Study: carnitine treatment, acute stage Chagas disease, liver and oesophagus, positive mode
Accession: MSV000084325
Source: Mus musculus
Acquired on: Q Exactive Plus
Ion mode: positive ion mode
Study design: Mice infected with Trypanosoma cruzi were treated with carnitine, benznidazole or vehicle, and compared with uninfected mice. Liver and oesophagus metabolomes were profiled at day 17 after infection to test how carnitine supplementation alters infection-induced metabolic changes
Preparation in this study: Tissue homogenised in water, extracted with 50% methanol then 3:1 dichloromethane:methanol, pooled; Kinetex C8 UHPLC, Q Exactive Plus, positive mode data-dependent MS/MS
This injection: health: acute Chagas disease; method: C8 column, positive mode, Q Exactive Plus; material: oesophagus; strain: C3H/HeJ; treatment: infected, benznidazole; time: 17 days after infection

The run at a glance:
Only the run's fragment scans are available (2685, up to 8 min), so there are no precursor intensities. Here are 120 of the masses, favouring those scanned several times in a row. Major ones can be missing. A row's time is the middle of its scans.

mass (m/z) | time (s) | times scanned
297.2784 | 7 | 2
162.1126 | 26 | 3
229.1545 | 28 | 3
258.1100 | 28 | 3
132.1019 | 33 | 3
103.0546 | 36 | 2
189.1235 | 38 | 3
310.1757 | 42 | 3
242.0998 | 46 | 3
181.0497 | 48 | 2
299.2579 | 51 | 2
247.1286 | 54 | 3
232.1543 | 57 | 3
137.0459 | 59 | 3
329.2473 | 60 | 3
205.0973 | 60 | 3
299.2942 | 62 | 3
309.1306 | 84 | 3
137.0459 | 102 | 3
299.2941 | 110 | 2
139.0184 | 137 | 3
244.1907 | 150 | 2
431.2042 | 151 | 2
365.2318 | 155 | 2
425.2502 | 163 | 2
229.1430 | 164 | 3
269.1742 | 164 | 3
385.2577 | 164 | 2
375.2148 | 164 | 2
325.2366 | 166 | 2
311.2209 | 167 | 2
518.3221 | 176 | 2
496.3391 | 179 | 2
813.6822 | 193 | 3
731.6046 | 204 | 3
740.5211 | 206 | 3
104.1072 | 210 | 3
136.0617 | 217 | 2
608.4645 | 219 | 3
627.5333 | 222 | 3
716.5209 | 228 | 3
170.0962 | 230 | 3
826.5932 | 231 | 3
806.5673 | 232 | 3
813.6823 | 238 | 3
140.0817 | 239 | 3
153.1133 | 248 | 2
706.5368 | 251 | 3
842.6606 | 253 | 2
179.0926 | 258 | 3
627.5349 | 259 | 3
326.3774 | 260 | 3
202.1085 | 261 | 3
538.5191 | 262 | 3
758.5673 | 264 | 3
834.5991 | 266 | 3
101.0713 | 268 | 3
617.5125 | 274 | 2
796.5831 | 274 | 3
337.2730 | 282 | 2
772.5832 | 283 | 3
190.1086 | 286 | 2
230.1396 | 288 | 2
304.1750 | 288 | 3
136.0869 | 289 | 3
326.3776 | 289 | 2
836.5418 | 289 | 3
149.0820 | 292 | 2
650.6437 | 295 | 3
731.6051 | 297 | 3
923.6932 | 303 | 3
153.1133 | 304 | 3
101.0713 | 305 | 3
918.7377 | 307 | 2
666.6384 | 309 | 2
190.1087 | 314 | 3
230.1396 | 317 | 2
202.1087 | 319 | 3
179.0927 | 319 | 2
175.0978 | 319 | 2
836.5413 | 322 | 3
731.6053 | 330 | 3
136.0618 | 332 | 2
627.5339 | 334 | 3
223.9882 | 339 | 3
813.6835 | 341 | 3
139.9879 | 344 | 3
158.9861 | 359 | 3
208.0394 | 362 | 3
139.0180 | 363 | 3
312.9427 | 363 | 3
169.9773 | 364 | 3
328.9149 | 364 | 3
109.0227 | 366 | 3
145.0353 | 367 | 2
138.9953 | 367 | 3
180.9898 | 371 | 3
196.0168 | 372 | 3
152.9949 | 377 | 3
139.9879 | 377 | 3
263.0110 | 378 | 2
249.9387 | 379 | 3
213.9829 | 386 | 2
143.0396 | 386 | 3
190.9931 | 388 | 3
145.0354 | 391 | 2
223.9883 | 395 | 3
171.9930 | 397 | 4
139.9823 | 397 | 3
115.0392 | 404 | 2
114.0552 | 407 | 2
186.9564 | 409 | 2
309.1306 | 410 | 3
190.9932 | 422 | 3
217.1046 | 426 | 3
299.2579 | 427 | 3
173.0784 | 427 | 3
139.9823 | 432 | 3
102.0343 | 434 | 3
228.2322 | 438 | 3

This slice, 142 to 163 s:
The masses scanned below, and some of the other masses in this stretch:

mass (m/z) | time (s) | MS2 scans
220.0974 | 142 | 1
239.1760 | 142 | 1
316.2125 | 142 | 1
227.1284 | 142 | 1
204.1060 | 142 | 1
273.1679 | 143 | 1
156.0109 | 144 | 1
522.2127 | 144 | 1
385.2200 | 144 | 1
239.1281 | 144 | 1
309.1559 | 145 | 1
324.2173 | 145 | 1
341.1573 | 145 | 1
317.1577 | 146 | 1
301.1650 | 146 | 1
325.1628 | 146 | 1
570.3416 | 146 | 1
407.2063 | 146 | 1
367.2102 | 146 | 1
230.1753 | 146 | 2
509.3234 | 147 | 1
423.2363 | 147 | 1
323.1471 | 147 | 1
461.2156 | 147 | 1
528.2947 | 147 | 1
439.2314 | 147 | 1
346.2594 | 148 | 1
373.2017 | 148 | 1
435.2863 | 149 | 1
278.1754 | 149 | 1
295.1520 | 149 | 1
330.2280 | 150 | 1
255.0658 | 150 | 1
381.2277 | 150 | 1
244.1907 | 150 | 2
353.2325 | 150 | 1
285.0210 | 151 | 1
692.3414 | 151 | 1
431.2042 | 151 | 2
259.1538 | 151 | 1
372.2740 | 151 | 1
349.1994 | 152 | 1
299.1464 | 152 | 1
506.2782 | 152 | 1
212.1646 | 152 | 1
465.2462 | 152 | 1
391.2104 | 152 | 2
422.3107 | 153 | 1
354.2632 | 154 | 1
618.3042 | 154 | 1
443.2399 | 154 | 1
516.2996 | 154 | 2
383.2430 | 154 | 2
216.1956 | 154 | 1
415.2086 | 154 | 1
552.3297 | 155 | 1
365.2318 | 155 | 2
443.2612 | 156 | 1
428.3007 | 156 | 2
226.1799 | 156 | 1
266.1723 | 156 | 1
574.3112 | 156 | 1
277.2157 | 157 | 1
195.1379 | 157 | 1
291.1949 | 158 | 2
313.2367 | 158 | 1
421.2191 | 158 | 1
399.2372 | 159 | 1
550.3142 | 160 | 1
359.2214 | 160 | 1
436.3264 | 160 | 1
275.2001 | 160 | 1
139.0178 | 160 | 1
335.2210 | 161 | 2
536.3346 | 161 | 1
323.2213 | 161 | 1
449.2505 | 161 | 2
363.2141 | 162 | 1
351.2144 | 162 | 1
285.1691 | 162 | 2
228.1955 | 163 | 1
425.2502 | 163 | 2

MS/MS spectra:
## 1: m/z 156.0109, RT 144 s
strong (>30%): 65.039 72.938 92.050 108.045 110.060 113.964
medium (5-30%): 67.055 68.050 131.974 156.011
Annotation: Likely formula C6H5NO2S ([M+H]+, ion C6H6NO2S+). (p = 0.80).
Peak assignments:
  65.039 C5H5+
  68.050 C4H6N+
  92.050 C6H6N+
  108.045 C6H6NO+
  113.964 C3NO2S+
  156.011 C6H6NO2S+ (precursor)

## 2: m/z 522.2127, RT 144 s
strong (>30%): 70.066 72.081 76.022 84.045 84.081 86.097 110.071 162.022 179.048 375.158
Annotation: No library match. No formula scored well. Fragments with one fitting formula: 110.071 C5H8N3+, 86.097 C5H12N+, 84.081 C5H10N+, 84.045 C4H6NO+, 72.081 C4H10N+, 70.066 C4H8N+. Often a marker: 110.071 (histidine immonium), 84.081 (lysine or pipecolate immonium), 84.045 (glutamate or glutamine fragment); isomers are possible.

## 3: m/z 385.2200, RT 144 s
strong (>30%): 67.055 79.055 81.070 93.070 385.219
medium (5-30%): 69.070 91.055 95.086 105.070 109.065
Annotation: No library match. No formula scored well. Fragments with one fitting formula: 109.065 C7H9O+, 105.070 C8H9+, 95.086 C7H11+, 93.070 C7H9+, 91.055 C7H7+, 81.070 C6H9+, 79.055 C6H7+, 69.070 C5H9+, 67.055 C5H7+. Often a marker: 91.055 (benzyl or tropylium); isomers are possible.

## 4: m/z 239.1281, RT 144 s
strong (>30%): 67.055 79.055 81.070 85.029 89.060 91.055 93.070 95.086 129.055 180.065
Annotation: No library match. No formula scored well. Losses from the precursor: C6H10O4 to 93.070. Fragments with one fitting formula: 95.086 C7H11+, 93.070 C7H9+, 91.055 C7H7+, 89.060 C4H9O2+, 85.029 C4H5O2+, 81.070 C6H9+, 79.055 C6H7+, 67.055 C5H7+. Often a marker: 91.055 (benzyl or tropylium), 89.060 (polyethylene glycol unit); isomers are possible.

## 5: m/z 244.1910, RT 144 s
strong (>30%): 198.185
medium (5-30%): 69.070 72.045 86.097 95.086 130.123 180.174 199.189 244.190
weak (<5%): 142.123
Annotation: Likely formula C13H25NO3 ([M+H]+, ion C13H26NO3+). (p = 0.95).
Peak assignments:
  69.070 C5H9+
  72.045 C3H6NO+
  86.097 C5H12N+
  95.086 C7H11+
  130.123 C7H16NO+
  142.123 C8H16NO+
  180.174 C12H22N+
  198.185 C12H24NO+
  244.190 C13H26NO3+ (precursor)

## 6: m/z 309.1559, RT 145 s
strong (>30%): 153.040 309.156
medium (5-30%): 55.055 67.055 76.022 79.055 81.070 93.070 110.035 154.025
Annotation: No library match. Formula candidates: C14H21N4O4+, score 0.12. Fragments with one fitting formula: 110.035 C4H4N3O+, 93.070 C7H9+, 81.070 C6H9+, 79.055 C6H7+, 67.055 C5H7+, 55.055 C4H7+.

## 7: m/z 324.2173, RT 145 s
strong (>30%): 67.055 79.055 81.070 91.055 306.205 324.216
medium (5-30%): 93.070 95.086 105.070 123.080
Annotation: Ion formula C18H30NO4+; adduct and structure open. (p = 0.99).
Peak assignments:
  67.055 C5H7+
  79.055 C6H7+
  81.070 C6H9+
  91.055 C7H7+
  93.070 C7H9+
  95.086 C7H11+
  105.070 C8H9+
  123.080 C8H11O+
  324.216 C18H30NO4+ (precursor)

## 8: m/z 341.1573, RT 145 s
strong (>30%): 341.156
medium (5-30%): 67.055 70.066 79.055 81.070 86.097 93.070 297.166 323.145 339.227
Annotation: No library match. No formula scored well. Fragments with one fitting formula: 93.070 C7H9+, 86.097 C5H12N+, 81.070 C6H9+, 79.055 C6H7+, 70.066 C4H8N+, 67.055 C5H7+. Often a marker: 70.066 (proline immonium); isomers are possible.

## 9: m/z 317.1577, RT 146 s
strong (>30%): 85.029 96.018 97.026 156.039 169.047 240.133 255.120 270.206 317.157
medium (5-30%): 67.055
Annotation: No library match. No formula scored well. Fragments with one fitting formula: 85.029 C4H5O2+, 67.055 C5H7+.

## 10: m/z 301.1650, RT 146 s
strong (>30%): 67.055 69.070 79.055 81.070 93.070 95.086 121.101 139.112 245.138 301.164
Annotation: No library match. No formula scored well. Losses from the precursor: C6H12O6 to 121.101. Fragments with one fitting formula: 121.101 C9H13+, 95.086 C7H11+, 93.070 C7H9+, 81.070 C6H9+, 79.055 C6H7+, 69.070 C5H9+, 67.055 C5H7+.

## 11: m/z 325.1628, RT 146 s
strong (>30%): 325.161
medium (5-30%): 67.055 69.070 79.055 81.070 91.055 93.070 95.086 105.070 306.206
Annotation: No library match. No formula scored well. Fragments with one fitting formula: 105.070 C8H9+, 95.086 C7H11+, 93.070 C7H9+, 91.055 C7H7+, 81.070 C6H9+, 79.055 C6H7+, 69.070 C5H9+, 67.055 C5H7+. Often a marker: 91.055 (benzyl or tropylium); isomers are possible.

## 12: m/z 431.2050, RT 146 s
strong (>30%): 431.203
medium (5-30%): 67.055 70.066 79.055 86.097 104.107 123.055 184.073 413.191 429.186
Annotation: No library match. No formula scored well. Fragments with one fitting formula: 104.107 C5H14NO+, 86.097 C5H12N+, 79.055 C6H7+, 70.066 C4H8N+, 67.055 C5H7+. Often a marker: 104.107 (choline), 70.066 (proline immonium); isomers are possible.

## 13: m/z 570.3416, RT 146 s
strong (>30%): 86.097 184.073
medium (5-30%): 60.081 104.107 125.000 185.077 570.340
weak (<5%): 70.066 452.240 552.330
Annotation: Tentatively the lipid LPC 18:1;O3 (C26H52NO10P, [M+H]+). (p = 0.93).
Peak assignments:
  60.081 C3H10N+
  86.097 C5H12N+
  104.107 C5H14NO+
  125.000 C2H6O4P+
  184.073 C5H15NO4P+
  570.340 C26H53NO10P+ (precursor)

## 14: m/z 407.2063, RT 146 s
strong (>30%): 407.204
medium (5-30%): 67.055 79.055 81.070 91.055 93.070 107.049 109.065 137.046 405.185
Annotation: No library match. No formula scored well. Fragments with one fitting formula: 107.049 C7H7O+, 93.070 C7H9+, 91.055 C7H7+, 81.070 C6H9+, 79.055 C6H7+, 67.055 C5H7+. Often a marker: 91.055 (benzyl or tropylium); isomers are possible.

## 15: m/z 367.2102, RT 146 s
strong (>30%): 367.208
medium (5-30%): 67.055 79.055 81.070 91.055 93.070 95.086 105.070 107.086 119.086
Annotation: Likely formula C18H32O6 ([M+Na]+, ion C18H32NaO6+). (p = 0.87).
Peak assignments:
  67.055 C5H7+
  79.055 C6H7+
  81.070 C6H9+
  91.055 C7H7+
  93.070 C7H9+
  95.086 C7H11+
  105.070 C8H9+
  107.086 C8H11+
  119.086 C9H11+
  367.208 C18H32NaO6+ (precursor)

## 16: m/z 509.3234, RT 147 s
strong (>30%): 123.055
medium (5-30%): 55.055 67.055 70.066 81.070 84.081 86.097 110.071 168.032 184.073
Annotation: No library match. No formula scored well. Fragments with one fitting formula: 110.071 C5H8N3+, 86.097 C5H12N+, 84.081 C5H10N+, 81.070 C6H9+, 70.066 C4H8N+, 67.055 C5H7+, 55.055 C4H7+.

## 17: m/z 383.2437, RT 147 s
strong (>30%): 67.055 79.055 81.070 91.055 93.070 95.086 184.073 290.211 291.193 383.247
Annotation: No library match. Formula candidates: C22H31N4O2+, score 0.27. Fragments with one fitting formula: 95.086 C7H11+, 93.070 C7H9+, 91.055 C7H7+, 81.070 C6H9+, 79.055 C6H7+, 67.055 C5H7+. Often a marker: 91.055 (benzyl or tropylium); isomers are possible.

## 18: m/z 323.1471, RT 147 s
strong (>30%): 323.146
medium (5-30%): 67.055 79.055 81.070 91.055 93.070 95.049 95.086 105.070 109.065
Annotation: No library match. No formula scored well. Fragments with one fitting formula: 109.065 C7H9O+, 105.070 C8H9+, 95.086 C7H11+, 95.049 C6H7O+, 93.070 C7H9+, 91.055 C7H7+, 81.070 C6H9+, 79.055 C6H7+, 67.055 C5H7+. Often a marker: 91.055 (benzyl or tropylium); isomers are possible.

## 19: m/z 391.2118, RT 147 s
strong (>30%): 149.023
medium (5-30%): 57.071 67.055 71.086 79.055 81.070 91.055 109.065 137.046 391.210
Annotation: Ion formula probably C22H31O6+. A better scan would help confirm this. (p = 0.87).
Peak assignments:
  57.071 C4H9+
  67.055 C5H7+
  71.086 C5H11+
  79.055 C6H7+
  81.070 C6H9+
  91.055 C7H7+
  109.065 C7H9O+
  149.023 C8H5O3+
  391.210 C22H31O6+ (precursor)

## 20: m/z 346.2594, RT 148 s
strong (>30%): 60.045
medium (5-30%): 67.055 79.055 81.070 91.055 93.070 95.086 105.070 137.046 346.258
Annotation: Likely formula C18H35NO5 ([M+H]+, ion C18H36NO5+). (p = 0.87).
Peak assignments:
  60.045 C2H6NO+
  67.055 C5H7+
  79.055 C6H7+
  81.070 C6H9+
  91.055 C7H7+
  93.070 C7H9+
  95.086 C7H11+
  105.070 C8H9+
  346.258 C18H36NO5+ (precursor)

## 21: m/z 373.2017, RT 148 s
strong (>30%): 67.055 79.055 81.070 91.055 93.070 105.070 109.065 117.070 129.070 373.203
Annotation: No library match. Formula candidates: C23H25N4O+, score 0.30. Fragments with one fitting formula: 129.070 C10H9+, 117.070 C9H9+, 109.065 C7H9O+, 105.070 C8H9+, 93.070 C7H9+, 91.055 C7H7+, 81.070 C6H9+, 79.055 C6H7+, 67.055 C5H7+. Often a marker: 91.055 (benzyl or tropylium); isomers are possible.

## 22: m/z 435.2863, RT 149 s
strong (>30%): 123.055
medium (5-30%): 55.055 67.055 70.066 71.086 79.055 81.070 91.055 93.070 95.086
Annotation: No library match. Formula candidates: C24H39N2O5+, score 0.12. Fragments with one fitting formula: 95.086 C7H11+, 93.070 C7H9+, 91.055 C7H7+, 81.070 C6H9+, 79.055 C6H7+, 71.086 C5H11+, 70.066 C4H8N+, 67.055 C5H7+, 55.055 C4H7+.

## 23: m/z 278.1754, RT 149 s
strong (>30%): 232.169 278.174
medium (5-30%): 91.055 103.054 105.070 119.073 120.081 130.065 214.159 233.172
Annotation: Likely formula C16H23NO3 ([M+H]+, ion C16H24NO3+). (p = 0.98). Class: Carboxylic acids and derivatives.
Chance of each structure for C16H23NO3 [M+H]+:
  CCCCCC(=O)CNC(Cc1ccccc1)C(=O)O (in silico): 18%
  not listed: 82%
Peak assignments:
  91.055 C7H7+
  103.054 C8H7+
  105.070 C8H9+
  119.073 C8H9N+•
  120.081 C8H10N+
  130.065 C9H8N+
  214.159 C15H20N+
  232.169 C15H22NO+
  278.174 C16H24NO3+ (precursor)

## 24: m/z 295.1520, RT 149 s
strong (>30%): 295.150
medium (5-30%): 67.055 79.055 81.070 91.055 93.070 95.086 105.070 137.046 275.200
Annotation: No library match. No formula scored well. Fragments with one fitting formula: 105.070 C8H9+, 95.086 C7H11+, 93.070 C7H9+, 91.055 C7H7+, 81.070 C6H9+, 79.055 C6H7+, 67.055 C5H7+. Often a marker: 91.055 (benzyl or tropylium); isomers are possible.

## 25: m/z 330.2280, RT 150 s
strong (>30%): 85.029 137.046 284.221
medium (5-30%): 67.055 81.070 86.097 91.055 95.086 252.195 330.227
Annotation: [M+H]+ of CAR 10:1;O, C17H31NO5 (rule-based lipid annotation). The places of the oxygens and of any double bond are not determined.
Peak assignments:
  67.055 C5H7+
  81.070 C6H9+
  85.029 C4H5O2+
  86.097 C5H12N+
  91.055 C7H7+
  95.086 C7H11+
  137.046 C4H9O5+
  252.195 C15H26NO2+
  284.221 C16H30NO3+
  330.227 C17H32NO5+ (precursor)

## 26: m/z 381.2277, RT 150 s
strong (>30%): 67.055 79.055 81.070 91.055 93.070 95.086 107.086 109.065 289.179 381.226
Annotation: Ion formula probably C21H33O6+. (p = 0.78).
Peak assignments:
  67.055 C5H7+
  79.055 C6H7+
  81.070 C6H9+
  91.055 C7H7+
  93.070 C7H9+
  95.086 C7H11+
  107.086 C8H11+
  109.065 C7H9O+
  381.226 C21H33O6+ (precursor)

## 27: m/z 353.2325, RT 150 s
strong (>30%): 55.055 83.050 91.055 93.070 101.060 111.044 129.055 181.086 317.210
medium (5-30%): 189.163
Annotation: Ion formula C20H33O5+; adduct and structure open. (p = 1.00).
Peak assignments:
  55.055 C4H7+
  83.050 C5H7O+
  91.055 C7H7+
  93.070 C7H9+
  101.060 C5H9O2+
  111.044 C6H7O2+
  129.055 C6H9O3+
  181.086 C10H13O3+
  189.163 C14H21+

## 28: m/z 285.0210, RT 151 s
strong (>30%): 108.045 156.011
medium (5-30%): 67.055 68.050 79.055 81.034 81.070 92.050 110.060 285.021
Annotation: Likely Sulfachloropyridazine, Nc1ccc(S(=O)(=O)Nc2ccc(Cl)nn2)cc1 (C10H9ClN4O2S, [M+H]+). (p = 0.78).
Chance of each structure for C10H9ClN4O2S [M+H]+:
  Sulfachloropyridazine, Nc1ccc(S(=O)(=O)Nc2ccc(Cl)nn2)cc1: 78%
  Sulfaclozine, Nc1ccc(S(=O)(=O)Nc2cncc(Cl)n2)cc1: 19%
  not listed: 3%
Peak assignments:
  67.055 C5H7+
  68.050 C4H6N+
  79.055 C6H7+
  81.034 C5H5O+
  81.070 C6H9+
  92.050 C6H6N+
  108.045 C6H6NO+
  110.060 C6H8NO+
  156.011 C6H6NO2S+
  285.021 C10H10ClN4O2S+ (precursor)

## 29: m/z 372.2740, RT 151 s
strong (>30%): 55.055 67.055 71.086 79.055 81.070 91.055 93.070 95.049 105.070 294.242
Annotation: Ion formula probably C20H38NO5+. (p = 0.83).
Peak assignments:
  55.055 C4H7+
  67.055 C5H7+
  71.086 C5H11+
  79.055 C6H7+
  81.070 C6H9+
  91.055 C7H7+
  93.070 C7H9+
  95.049 C6H7O+
  105.070 C8H9+
  294.242 C18H32NO2+

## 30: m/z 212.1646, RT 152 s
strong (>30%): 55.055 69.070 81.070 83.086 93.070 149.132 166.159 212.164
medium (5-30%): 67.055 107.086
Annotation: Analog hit: Dodecanedioic acid | O=C(O)CCCCCCCCCCC(=O)O | [M+H-H2O]+ | delta -0.9840 | +HN -O. (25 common, 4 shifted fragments) Ion formula C12H22NO2+. Suggests O replaced by NH (such as acid to amide). The link is tentative.
Peak assignments:
  55.055 C4H7+
  67.055 C5H7+
  69.070 C5H9+
  81.070 C6H9+
  83.086 C6H11+
  93.070 C7H9+
  107.086 C8H11+
  149.132 C11H17+
  166.159 C11H20N+
  212.164 C12H22NO2+ (precursor)

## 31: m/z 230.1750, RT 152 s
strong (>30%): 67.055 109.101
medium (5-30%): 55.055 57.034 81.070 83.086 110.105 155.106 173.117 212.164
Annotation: Ion formula C12H24NO3+; adduct and structure open. (p = 0.98).
Peak assignments:
  55.055 C4H7+
  57.034 C3H5O+
  67.055 C5H7+
  81.070 C6H9+
  83.086 C6H11+
  109.101 C8H13+
  155.106 C9H15O2+
  173.117 C9H17O3+
  212.164 C12H22NO2+

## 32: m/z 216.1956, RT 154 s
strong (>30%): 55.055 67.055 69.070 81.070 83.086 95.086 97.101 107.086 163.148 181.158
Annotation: Ion formula C12H26NO2+; adduct and structure open. (p = 1.00).
Peak assignments:
  55.055 C4H7+
  67.055 C5H7+
  69.070 C5H9+
  81.070 C6H9+
  83.086 C6H11+
  95.086 C7H11+
  97.101 C7H13+
  107.086 C8H11+
  163.148 C12H19+
  181.158 C12H21O+

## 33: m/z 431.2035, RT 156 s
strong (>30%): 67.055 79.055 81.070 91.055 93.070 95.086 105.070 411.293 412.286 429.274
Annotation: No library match. No formula scored well. Fragments with one fitting formula: 105.070 C8H9+, 95.086 C7H11+, 93.070 C7H9+, 91.055 C7H7+, 81.070 C6H9+, 79.055 C6H7+, 67.055 C5H7+. Often a marker: 91.055 (benzyl or tropylium); isomers are possible.

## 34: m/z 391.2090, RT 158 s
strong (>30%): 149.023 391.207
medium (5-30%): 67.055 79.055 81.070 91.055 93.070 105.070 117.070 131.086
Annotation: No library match. Formula candidates: C22H31O6+, score 0.31. Fragments with one fitting formula: 131.086 C10H11+, 117.070 C9H9+, 105.070 C8H9+, 93.070 C7H9+, 91.055 C7H7+, 81.070 C6H9+, 79.055 C6H7+, 67.055 C5H7+. Often a marker: 91.055 (benzyl or tropylium); isomers are possible.

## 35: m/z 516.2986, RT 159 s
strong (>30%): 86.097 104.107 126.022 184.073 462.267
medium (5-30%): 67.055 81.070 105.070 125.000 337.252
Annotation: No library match. Formula candidates: C26H46NO7S+, score 0.70. Top candidate: [M+H]+ of C26H45NO7S. Under C26H46NO7S+: fragment formulas: 462.267 C26H40NO4S+, 337.252 C24H33O+, 126.022 C2H8NO3S+, 105.070 C8H9+, 104.107 C5H14NO+, 86.097 C5H12N+, 81.070 C6H9+, 67.055 C5H7+.

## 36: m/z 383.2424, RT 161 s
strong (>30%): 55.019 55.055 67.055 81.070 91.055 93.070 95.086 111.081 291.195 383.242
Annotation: The ion is best explained as C21H35O6+.
Peak assignments:
  55.019 C3H3O+
  55.055 C4H7+
  67.055 C5H7+
  81.070 C6H9+
  91.055 C7H7+
  93.070 C7H9+
  95.086 C7H11+
  111.081 C7H11O+
  291.195 C18H27O3+
  383.242 C21H35O6+ (precursor)

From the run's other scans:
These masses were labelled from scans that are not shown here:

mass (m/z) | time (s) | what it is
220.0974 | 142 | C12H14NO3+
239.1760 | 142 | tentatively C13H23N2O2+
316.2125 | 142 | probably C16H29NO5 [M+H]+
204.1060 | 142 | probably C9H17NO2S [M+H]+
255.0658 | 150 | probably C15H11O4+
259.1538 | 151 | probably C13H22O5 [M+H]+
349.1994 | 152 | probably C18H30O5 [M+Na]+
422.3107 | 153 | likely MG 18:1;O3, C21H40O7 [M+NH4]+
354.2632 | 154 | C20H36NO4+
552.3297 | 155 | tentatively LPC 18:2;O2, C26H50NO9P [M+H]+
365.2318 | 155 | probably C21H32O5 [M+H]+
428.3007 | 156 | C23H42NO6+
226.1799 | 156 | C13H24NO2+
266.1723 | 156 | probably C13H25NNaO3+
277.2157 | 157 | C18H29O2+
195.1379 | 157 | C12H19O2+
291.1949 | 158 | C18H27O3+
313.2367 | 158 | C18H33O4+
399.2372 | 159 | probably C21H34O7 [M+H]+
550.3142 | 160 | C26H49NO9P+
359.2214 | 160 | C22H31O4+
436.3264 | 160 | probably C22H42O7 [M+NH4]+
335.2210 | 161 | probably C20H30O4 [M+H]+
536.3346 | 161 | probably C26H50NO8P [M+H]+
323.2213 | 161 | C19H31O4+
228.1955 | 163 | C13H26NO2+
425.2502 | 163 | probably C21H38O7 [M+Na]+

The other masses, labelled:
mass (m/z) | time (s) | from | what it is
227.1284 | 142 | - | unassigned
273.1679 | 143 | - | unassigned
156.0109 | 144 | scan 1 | probably C6H5NO2S [M+H]+
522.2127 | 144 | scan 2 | unassigned
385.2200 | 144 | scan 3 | unassigned
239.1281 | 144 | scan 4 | unassigned
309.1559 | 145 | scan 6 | unassigned
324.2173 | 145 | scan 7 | C18H30NO4+
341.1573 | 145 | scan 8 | unassigned
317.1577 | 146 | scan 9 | unassigned
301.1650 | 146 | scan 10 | unassigned
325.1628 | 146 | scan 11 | unassigned
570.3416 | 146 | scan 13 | tentatively LPC 18:1;O3, C26H52NO10P [M+H]+
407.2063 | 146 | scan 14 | unassigned
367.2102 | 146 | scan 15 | probably C18H32O6 [M+Na]+
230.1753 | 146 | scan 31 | C12H24NO3+
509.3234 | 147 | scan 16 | unassigned
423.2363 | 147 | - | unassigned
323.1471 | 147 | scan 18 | unassigned
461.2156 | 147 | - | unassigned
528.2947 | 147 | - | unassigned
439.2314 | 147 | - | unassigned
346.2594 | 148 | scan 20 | probably C18H35NO5 [M+H]+
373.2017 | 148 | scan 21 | unassigned
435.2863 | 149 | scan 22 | unassigned
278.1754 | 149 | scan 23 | probably C16H23NO3 [M+H]+
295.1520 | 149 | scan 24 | unassigned
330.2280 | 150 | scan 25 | CAR 10:1;O, C17H31NO5 [M+H]+
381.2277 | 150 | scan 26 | tentatively C21H33O6+
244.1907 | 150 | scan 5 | probably C13H25NO3 [M+H]+
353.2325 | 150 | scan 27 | C20H33O5+
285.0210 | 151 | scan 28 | likely Sulfachloropyridazine, C10H9ClN4O2S [M+H]+, often an added standard
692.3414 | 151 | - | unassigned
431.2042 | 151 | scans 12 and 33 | unassigned
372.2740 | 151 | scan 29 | tentatively C20H38NO5+
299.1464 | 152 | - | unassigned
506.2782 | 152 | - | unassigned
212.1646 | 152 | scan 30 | C12H22NO2+
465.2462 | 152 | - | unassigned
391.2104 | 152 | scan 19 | tentatively C22H31O6+
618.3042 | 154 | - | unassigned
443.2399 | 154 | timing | probably [M+K]+ of the molecule that gives 422.3107 (likely MG 18:1;O3)
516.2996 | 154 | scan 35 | unassigned
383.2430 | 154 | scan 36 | C21H35O6+
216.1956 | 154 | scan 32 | C12H26NO2+
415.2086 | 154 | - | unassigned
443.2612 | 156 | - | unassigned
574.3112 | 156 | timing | probably [M+Na]+ of the molecule that gives 552.3297 (tentatively LPC 18:2;O2)
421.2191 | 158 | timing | probably [M+Na]+ of the molecule that gives 399.2372 (C21H34O7)
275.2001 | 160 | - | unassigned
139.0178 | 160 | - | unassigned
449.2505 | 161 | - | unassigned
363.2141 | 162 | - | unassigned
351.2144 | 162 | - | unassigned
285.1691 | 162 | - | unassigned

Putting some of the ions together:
- At 153 s, 2 masses probably come from one molecule, likely MG 18:1;O3 (C21H40O7): 422.3107 [M+NH4]+ and 443.2399 [M+K]+.
- At 155 s, 2 masses probably come from one molecule, tentatively LPC 18:2;O2 (C26H50NO9P): 552.3297 [M+H]+ and 574.3112 [M+Na]+.
- At 159 s, 2 masses probably come from one molecule, C21H34O7: 399.2372 [M+H]+ and 421.2191 [M+Na]+.